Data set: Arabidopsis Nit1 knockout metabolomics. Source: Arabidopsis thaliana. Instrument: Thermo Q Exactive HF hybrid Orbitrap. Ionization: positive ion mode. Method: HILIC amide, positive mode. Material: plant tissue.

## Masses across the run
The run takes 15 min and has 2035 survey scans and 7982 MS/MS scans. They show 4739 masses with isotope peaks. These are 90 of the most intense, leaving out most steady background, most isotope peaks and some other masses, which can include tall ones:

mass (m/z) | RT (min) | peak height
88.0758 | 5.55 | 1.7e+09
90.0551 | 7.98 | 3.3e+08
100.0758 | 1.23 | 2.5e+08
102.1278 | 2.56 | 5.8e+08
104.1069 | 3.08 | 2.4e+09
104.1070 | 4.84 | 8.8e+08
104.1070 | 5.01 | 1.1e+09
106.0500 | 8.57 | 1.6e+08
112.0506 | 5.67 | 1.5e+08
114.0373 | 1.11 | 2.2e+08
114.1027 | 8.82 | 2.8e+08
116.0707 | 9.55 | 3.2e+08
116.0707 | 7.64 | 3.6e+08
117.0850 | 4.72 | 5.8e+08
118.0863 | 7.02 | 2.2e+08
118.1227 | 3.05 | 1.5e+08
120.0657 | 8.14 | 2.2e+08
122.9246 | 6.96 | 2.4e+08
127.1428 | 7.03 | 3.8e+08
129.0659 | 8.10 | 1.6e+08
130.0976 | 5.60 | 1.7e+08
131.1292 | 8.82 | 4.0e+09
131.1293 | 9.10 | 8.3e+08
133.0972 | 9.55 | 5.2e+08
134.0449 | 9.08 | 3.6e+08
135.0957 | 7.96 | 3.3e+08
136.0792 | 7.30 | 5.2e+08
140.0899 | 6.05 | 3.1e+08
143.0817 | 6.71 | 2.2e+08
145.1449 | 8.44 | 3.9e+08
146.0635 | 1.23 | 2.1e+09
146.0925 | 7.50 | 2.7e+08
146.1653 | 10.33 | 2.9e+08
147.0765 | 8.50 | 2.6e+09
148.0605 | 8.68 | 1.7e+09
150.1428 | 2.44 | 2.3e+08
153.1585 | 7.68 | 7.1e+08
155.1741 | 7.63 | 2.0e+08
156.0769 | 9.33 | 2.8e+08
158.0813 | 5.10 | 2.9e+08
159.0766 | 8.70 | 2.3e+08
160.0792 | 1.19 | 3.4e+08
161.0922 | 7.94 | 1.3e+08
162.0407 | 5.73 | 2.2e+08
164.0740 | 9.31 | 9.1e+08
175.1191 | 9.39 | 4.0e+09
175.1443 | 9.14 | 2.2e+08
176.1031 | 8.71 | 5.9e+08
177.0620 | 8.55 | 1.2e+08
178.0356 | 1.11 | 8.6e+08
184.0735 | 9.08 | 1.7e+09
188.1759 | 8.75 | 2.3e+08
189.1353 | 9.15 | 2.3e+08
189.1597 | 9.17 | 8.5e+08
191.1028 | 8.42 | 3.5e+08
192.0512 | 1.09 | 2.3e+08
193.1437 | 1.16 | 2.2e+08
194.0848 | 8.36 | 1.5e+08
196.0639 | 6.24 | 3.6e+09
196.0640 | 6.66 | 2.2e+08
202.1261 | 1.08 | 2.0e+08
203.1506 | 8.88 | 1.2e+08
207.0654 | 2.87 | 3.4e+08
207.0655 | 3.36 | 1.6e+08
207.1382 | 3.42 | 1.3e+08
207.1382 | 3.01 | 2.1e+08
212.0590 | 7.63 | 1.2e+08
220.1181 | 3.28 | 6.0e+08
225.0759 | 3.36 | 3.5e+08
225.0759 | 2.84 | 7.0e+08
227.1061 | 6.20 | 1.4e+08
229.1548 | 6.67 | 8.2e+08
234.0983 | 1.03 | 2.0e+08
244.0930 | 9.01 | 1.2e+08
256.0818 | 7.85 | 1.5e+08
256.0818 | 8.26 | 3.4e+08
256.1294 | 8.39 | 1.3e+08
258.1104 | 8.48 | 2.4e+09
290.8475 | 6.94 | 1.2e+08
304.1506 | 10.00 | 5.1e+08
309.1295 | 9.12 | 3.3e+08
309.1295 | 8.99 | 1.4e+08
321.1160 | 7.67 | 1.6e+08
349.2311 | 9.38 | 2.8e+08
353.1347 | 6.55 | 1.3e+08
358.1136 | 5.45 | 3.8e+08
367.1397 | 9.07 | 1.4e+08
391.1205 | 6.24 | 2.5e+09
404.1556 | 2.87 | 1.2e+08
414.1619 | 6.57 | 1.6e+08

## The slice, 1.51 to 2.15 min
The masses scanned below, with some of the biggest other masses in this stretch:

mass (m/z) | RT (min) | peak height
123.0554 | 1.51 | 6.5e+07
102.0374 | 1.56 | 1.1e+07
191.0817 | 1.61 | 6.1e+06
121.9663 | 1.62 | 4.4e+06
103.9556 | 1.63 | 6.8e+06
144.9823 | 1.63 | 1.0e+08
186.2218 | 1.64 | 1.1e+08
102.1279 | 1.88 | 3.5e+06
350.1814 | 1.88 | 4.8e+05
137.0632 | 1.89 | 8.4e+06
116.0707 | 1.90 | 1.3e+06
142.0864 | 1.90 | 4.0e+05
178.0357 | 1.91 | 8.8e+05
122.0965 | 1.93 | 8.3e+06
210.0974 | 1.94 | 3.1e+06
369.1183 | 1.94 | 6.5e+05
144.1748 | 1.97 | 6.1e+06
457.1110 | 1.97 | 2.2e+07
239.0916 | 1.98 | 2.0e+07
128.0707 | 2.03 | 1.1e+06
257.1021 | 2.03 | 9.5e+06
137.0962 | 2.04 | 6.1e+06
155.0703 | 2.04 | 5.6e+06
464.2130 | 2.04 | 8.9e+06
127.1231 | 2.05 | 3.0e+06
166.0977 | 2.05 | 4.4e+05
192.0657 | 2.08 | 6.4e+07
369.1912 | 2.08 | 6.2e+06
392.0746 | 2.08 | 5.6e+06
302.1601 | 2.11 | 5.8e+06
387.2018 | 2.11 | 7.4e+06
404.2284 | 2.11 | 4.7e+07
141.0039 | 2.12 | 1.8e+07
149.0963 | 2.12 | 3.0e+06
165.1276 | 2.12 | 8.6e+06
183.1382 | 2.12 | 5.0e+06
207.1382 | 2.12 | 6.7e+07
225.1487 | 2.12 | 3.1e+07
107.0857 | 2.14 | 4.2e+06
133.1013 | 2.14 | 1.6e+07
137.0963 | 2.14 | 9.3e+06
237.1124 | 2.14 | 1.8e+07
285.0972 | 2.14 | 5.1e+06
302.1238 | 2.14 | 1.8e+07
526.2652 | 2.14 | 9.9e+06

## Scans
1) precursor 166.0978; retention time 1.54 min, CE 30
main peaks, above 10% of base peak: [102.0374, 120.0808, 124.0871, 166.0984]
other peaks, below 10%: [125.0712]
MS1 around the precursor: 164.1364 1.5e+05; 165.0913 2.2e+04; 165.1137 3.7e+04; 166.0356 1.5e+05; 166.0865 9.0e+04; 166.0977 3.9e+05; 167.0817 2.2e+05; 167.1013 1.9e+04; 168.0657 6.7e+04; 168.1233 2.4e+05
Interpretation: C8H12N3O+; most likely C8H11N3O as [M+H]+. No structure assigned.
Peak assignments:
166.0984 = C8H12N3O+ (precursor)
125.0712 = C6H9N2O+ loss of C2H3N
124.0871 = C6H10N3+ loss of C2H2O

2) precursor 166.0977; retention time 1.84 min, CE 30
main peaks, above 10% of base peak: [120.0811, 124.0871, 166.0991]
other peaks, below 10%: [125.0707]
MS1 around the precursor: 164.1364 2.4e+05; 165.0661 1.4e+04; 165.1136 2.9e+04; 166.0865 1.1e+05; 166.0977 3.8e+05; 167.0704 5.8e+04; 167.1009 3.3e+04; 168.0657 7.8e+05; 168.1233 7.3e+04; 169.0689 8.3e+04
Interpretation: C8H12N3O+; most likely C8H11N3O as [M+H]+. No structure assigned.
Peak assignments:
166.0991 = C8H12N3O+ (precursor)
125.0707 = C6H9N2O+ loss of C2H3N
124.0871 = C6H10N3+ loss of C2H2O

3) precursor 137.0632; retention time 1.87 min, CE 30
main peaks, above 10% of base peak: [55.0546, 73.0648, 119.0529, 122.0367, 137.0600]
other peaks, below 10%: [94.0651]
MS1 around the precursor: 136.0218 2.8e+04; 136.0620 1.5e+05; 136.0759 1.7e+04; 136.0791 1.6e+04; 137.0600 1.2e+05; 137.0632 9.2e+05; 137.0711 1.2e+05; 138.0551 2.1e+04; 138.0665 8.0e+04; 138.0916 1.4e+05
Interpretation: C5H13O2S+; most likely C5H12O2S as [M+H]+. No structure assigned.
Peak assignments:
119.0529 = C5H11OS+ loss of H2O
73.0648 = C4H9O+ loss of CH4OS
55.0546 = C4H7+

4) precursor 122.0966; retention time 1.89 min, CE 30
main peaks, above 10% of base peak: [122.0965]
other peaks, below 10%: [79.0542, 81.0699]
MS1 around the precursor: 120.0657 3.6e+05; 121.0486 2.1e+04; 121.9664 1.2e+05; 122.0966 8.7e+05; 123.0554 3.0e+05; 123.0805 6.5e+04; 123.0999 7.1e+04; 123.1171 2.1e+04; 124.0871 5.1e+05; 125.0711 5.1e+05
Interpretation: Composition C8H12N+; not identified further. This scan alone may not settle the call.
Peak assignments:
122.0965 = C8H12N+ (precursor)
81.0699 = C6H9+ loss of C2H3N
79.0542 = C6H7+ loss of C2H5N

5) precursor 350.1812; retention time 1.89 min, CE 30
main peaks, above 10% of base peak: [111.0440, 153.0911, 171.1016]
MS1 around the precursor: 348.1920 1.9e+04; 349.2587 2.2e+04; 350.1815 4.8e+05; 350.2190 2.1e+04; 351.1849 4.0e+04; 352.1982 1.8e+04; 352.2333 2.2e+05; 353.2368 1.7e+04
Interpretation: Composition C15H28NO8+; not identified further.
Peak assignments:
171.1016 = C9H15O3+
153.0911 = C9H13O2+
111.0440 = C6H7O2+

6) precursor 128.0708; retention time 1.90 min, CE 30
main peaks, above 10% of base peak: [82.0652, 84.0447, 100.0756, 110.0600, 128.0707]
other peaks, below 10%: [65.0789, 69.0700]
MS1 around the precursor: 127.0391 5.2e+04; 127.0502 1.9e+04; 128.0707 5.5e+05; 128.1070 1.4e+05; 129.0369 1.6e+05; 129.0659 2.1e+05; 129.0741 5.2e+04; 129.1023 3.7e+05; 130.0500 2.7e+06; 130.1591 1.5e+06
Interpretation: Composition C6H10NO2+; not identified further.
Peak assignments:
128.0707 = C6H10NO2+ (precursor)
110.0600 = C6H8NO+ loss of H2O
100.0756 = C5H10NO+ loss of CO
84.0447 = C4H6NO+ loss of C2H4O
82.0652 = C5H8N+ loss of CH2O2
69.0700 = C5H9+ loss of CHNO2

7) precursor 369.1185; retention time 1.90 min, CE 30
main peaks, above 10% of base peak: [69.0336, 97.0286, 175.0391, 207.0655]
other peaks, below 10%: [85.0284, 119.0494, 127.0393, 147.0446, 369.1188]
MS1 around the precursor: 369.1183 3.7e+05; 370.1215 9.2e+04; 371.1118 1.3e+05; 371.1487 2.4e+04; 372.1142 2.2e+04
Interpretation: Composition C17H21O9+; not identified further. Class: Cinnamic acids and derivatives.
Peak assignments:
369.1188 = C17H21O9+ (precursor)
207.0655 = C11H11O4+
175.0391 = C10H7O3+
147.0446 = C9H7O2+
127.0393 = C6H7O3+
119.0494 = C8H7O+
97.0286 = C5H5O2+
85.0284 = C4H5O2+
69.0336 = C4H5O+

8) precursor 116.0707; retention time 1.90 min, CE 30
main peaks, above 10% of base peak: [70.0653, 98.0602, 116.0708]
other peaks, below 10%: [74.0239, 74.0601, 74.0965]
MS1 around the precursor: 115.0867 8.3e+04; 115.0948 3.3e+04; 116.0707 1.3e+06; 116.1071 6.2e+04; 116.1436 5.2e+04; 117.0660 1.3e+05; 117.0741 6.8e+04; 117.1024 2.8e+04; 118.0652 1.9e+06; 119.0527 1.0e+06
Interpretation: C5H10NO2+; most likely C5H9NO2 as [M+H]+. No structure assigned.
Peak assignments:
116.0708 = C5H10NO2+ (precursor)
98.0602 = C5H8NO+ loss of H2O
74.0601 = C3H8NO+ loss of C2H2O
70.0653 = C4H8N+ loss of CH2O2

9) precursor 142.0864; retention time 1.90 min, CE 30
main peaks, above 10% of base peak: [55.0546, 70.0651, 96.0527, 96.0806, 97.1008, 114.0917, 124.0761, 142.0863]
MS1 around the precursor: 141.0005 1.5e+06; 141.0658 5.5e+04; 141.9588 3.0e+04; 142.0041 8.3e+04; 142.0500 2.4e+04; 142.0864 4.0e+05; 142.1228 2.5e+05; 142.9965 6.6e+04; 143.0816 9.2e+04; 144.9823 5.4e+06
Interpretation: Composition C7H12NO2+; not identified further.
Peak assignments:
142.0863 = C7H12NO2+ (precursor)
124.0761 = C7H10NO+ loss of H2O
114.0917 = C6H12NO+ loss of CO
96.0806 = C6H10N+ loss of CH2O2
70.0651 = C4H8N+ loss of C3H4O2
55.0546 = C4H7+ loss of C3H5NO2

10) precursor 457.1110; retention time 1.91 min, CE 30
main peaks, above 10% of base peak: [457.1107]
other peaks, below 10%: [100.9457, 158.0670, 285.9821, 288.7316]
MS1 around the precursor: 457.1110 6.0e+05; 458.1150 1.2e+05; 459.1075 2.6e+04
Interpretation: Ion formula probably C21H22NaO10+. This scan alone may not settle the call.

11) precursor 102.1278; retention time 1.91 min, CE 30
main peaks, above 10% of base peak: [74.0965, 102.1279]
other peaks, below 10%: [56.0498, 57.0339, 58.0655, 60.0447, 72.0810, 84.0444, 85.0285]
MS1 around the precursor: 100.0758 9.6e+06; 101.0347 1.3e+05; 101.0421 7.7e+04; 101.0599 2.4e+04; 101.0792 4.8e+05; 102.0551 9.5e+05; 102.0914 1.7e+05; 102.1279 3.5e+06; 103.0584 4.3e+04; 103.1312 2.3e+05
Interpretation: [M+H]+ of C6H15N, probably Triethylamine, CCN(CC)CC.
Candidates for C6H15N [M+H]+, with the chance of each:
Triethylamine, CCN(CC)CC, p=0.70
hexylamine, CCCCCCN, p=0.05
none of these, p=0.25
Peak assignments:
102.1279 = C6H16N+ (precursor)
74.0965 = C4H12N+ loss of C2H4
72.0810 = C4H10N+ loss of C2H6
58.0655 = C3H8N+ loss of C3H8

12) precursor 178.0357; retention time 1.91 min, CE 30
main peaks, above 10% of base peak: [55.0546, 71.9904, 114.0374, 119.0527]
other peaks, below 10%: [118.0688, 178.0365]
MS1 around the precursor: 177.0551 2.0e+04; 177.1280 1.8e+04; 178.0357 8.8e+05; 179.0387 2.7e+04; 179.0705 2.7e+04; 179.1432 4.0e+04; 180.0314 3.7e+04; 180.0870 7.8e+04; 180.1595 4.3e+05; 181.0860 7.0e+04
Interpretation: [M+H]+ of sulforaphane (C6H11NOS2); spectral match. CS(=O)CCCCN=C=S.
Peak assignments:
178.0365 = C6H12NOS2+ (precursor)
119.0527 = C5H11OS+ (piece *CCCCS(C)=O)
118.0688 = C5H12NS+ loss of COS
114.0374 = C5H8NS+ (piece *CCCCN=C=S)
71.9904 = C2H2NS+
55.0546 = C4H7+

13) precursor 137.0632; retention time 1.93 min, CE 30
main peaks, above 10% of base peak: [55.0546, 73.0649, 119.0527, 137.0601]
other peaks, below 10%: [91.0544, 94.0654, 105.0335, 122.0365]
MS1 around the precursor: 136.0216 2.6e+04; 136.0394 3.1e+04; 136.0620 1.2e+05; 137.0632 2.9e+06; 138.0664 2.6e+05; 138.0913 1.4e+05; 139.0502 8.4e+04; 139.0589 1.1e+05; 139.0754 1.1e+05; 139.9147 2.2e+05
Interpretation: Neutral losses: H2O to 119.0527. Formula candidates: C5H13O2S+, score 0.90. The first would be C5H12O2S as [M+H]+. Under C5H13O2S+: assigned product ions: 119.0527 C5H11OS+, 73.0649 C4H9O+, 55.0546 C4H7+.

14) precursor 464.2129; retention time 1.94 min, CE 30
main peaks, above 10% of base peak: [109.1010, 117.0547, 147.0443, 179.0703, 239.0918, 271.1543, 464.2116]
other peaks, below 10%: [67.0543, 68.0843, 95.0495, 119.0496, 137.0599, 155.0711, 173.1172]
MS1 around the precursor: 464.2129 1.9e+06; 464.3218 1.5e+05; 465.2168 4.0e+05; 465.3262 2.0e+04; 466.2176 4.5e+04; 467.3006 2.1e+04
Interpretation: Ion formula probably C20H34NO11+.
Peak assignments:
464.2116 = C20H34NO11+ (precursor)
271.1543 = C14H23O5+
239.0918 = C12H15O5+
179.0703 = C10H11O3+
173.1172 = C9H17O3+
155.0711 = C8H11O3+
147.0443 = C9H7O2+
137.0599 = C8H9O2+
119.0496 = C8H7O+
117.0547 = C5H9O3+
109.1010 = C8H13+
95.0495 = C6H7O+
67.0543 = C5H7+

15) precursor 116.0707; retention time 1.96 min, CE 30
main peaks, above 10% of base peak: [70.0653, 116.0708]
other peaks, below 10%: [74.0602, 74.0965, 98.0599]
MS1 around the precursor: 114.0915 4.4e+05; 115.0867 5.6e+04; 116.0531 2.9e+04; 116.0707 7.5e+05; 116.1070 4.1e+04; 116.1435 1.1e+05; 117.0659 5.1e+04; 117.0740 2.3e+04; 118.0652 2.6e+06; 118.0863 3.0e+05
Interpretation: C5H10NO2+; most likely C5H9NO2 as [M+H]+. No structure assigned. Class: Carboxylic acids and derivatives.
Candidates for C5H9NO2 [M+H]+, with the chance of each:
Proline, O=C(O)C1CCCN1, p=0.36
none of these, p=0.64
Peak assignments:
116.0708 = C5H10NO2+ (precursor)
70.0653 = C4H8N+ loss of CH2O2

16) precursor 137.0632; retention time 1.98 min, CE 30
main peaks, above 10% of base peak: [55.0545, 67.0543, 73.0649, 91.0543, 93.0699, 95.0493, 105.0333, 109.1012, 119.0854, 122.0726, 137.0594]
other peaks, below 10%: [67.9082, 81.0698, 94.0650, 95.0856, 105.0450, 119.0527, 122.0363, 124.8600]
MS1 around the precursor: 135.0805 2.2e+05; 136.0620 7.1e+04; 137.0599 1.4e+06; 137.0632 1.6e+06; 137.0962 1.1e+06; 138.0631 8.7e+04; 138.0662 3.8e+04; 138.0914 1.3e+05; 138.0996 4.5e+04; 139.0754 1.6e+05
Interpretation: By mass alone: 73.0649 C4H9O+. The spectrum may be mixed.

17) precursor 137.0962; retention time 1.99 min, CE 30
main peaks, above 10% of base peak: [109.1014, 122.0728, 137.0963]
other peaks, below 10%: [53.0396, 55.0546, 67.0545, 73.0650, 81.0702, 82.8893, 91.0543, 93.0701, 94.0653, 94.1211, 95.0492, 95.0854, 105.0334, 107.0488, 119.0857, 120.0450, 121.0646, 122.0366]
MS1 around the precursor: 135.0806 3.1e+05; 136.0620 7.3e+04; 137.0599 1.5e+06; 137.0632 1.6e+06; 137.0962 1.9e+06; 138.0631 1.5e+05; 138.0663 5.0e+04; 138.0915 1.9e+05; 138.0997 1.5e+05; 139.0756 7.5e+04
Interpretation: C9H13O+; most likely C9H12O as [M+H]+. No structure assigned. The spectrum may be mixed.
Candidates for C9H12O [M+H]+, with the chance of each:
2,4,4-trimethylcyclohexa-2,5-dien-1-one, CC1=CC(C)(C)C=CC1=O, p=0.11
2,3,6-Trimethylphenol, Cc1ccc(C)c(O)c1C, p=0.11
2,3,5-trimethylphenol, Cc1cc(C)c(C)c(O)c1, p=0.09
2,3,4-trimethylcyclohexa-2,5-dien-1-one, CC1=C(C)C(C)C=CC1=O, p=0.06
3,4,5-trimethylphenol, Cc1cc(O)cc(C)c1C, p=0.06
none of these, p=0.57
Peak assignments:
137.0963 = C9H13O+ (precursor)
122.0728 = C8H10O+•
121.0646 = C8H9O+ loss of CH4
119.0857 = C9H11+ loss of H2O
109.1014 = C8H13+ loss of CO
107.0488 = C7H7O+ loss of C2H6
95.0854 = C7H11+ loss of C2H2O
95.0492 = C6H7O+ loss of C3H6
93.0701 = C7H9+ loss of C2H4O
91.0543 = C7H7+ loss of C2H6O
81.0702 = C6H9+ loss of C3H4O
73.0650 = C4H9O+ loss of C5H4
67.0545 = C5H7+ loss of C4H6O
55.0546 = C4H7+ loss of C5H6O

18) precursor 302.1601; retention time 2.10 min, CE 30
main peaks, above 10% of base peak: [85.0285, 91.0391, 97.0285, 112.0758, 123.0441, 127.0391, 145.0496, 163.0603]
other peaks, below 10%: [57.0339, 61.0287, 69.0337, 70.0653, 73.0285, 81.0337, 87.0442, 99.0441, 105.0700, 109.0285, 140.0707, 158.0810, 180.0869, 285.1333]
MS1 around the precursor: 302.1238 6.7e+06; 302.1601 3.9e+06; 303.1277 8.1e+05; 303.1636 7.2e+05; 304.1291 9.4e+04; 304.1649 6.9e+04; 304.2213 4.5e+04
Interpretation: Composition C14H24NO6+; not identified further.
Peak assignments:
180.0869 = C6H14NO5+
163.0603 = C6H11O5+
145.0496 = C6H9O4+
127.0391 = C6H7O3+
123.0441 = C7H7O2+
109.0285 = C6H5O2+
97.0285 = C5H5O2+
91.0391 = C3H7O3+
85.0285 = C4H5O2+
69.0337 = C4H5O+
61.0287 = C2H5O2+

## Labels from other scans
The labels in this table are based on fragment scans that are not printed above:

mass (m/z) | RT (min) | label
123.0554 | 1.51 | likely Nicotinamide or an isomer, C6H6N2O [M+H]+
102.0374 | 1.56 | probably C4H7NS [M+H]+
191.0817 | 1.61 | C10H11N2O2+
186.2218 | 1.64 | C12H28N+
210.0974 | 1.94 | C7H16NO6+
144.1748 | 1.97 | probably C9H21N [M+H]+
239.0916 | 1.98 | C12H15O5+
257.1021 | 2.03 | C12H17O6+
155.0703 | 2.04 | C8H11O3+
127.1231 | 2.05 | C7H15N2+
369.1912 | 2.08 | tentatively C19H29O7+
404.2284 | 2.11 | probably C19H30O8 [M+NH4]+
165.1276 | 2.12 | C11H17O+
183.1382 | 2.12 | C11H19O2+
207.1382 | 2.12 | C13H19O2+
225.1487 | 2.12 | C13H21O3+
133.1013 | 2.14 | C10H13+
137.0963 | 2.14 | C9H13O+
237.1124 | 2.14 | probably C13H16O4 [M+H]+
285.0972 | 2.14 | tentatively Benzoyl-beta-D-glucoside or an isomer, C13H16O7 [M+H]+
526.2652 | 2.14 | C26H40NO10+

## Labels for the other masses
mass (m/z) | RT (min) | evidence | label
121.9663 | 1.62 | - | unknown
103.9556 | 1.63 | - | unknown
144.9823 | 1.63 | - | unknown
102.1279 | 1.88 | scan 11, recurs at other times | likely Triethylamine, C6H15N [M+H]+, usually a lab contaminant (perhaps background, or a peak's tail)
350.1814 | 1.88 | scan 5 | C15H28NO8+
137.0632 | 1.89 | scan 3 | probably C5H12O2S [M+H]+
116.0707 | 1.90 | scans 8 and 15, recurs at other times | probably C5H9NO2 [M+H]+ (perhaps background, or a peak's tail)
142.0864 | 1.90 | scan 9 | C7H12NO2+
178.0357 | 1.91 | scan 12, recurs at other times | putatively sulforaphane, C6H11NOS2 [M+H]+ (perhaps background, or a peak's tail)
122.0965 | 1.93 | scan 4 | probably C8H12N+
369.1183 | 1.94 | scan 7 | C17H21O9+
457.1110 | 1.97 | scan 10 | tentatively C21H22NaO10+
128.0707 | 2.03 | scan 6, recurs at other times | C6H10NO2+ (perhaps background, or a peak's tail)
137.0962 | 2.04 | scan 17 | probably C9H12O [M+H]+ (the spectrum may be mixed)
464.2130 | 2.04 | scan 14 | tentatively C20H34NO11+
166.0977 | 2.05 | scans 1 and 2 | probably C8H11N3O [M+H]+
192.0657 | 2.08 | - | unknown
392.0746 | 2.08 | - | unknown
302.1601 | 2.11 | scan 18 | C14H24NO6+
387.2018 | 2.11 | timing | probably [M+H]+ of the molecule that gives 404.2284 (C19H30O8)
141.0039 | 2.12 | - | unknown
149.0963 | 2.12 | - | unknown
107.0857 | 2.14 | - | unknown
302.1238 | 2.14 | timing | probably [M+NH4]+ of the molecule that gives 285.0972 (tentatively Benzoyl-beta-D-glucoside or an isomer)

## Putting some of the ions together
- At 2.11 min, 2 masses probably come from one molecule, C19H30O8: 404.2284 [M+NH4]+ and 387.2018 [M+H]+.
- At 2.14 min, 2 masses probably come from one molecule, tentatively Benzoyl-beta-D-glucoside or an isomer (C13H16O7): 285.0972 [M+H]+ and 302.1238 [M+NH4]+.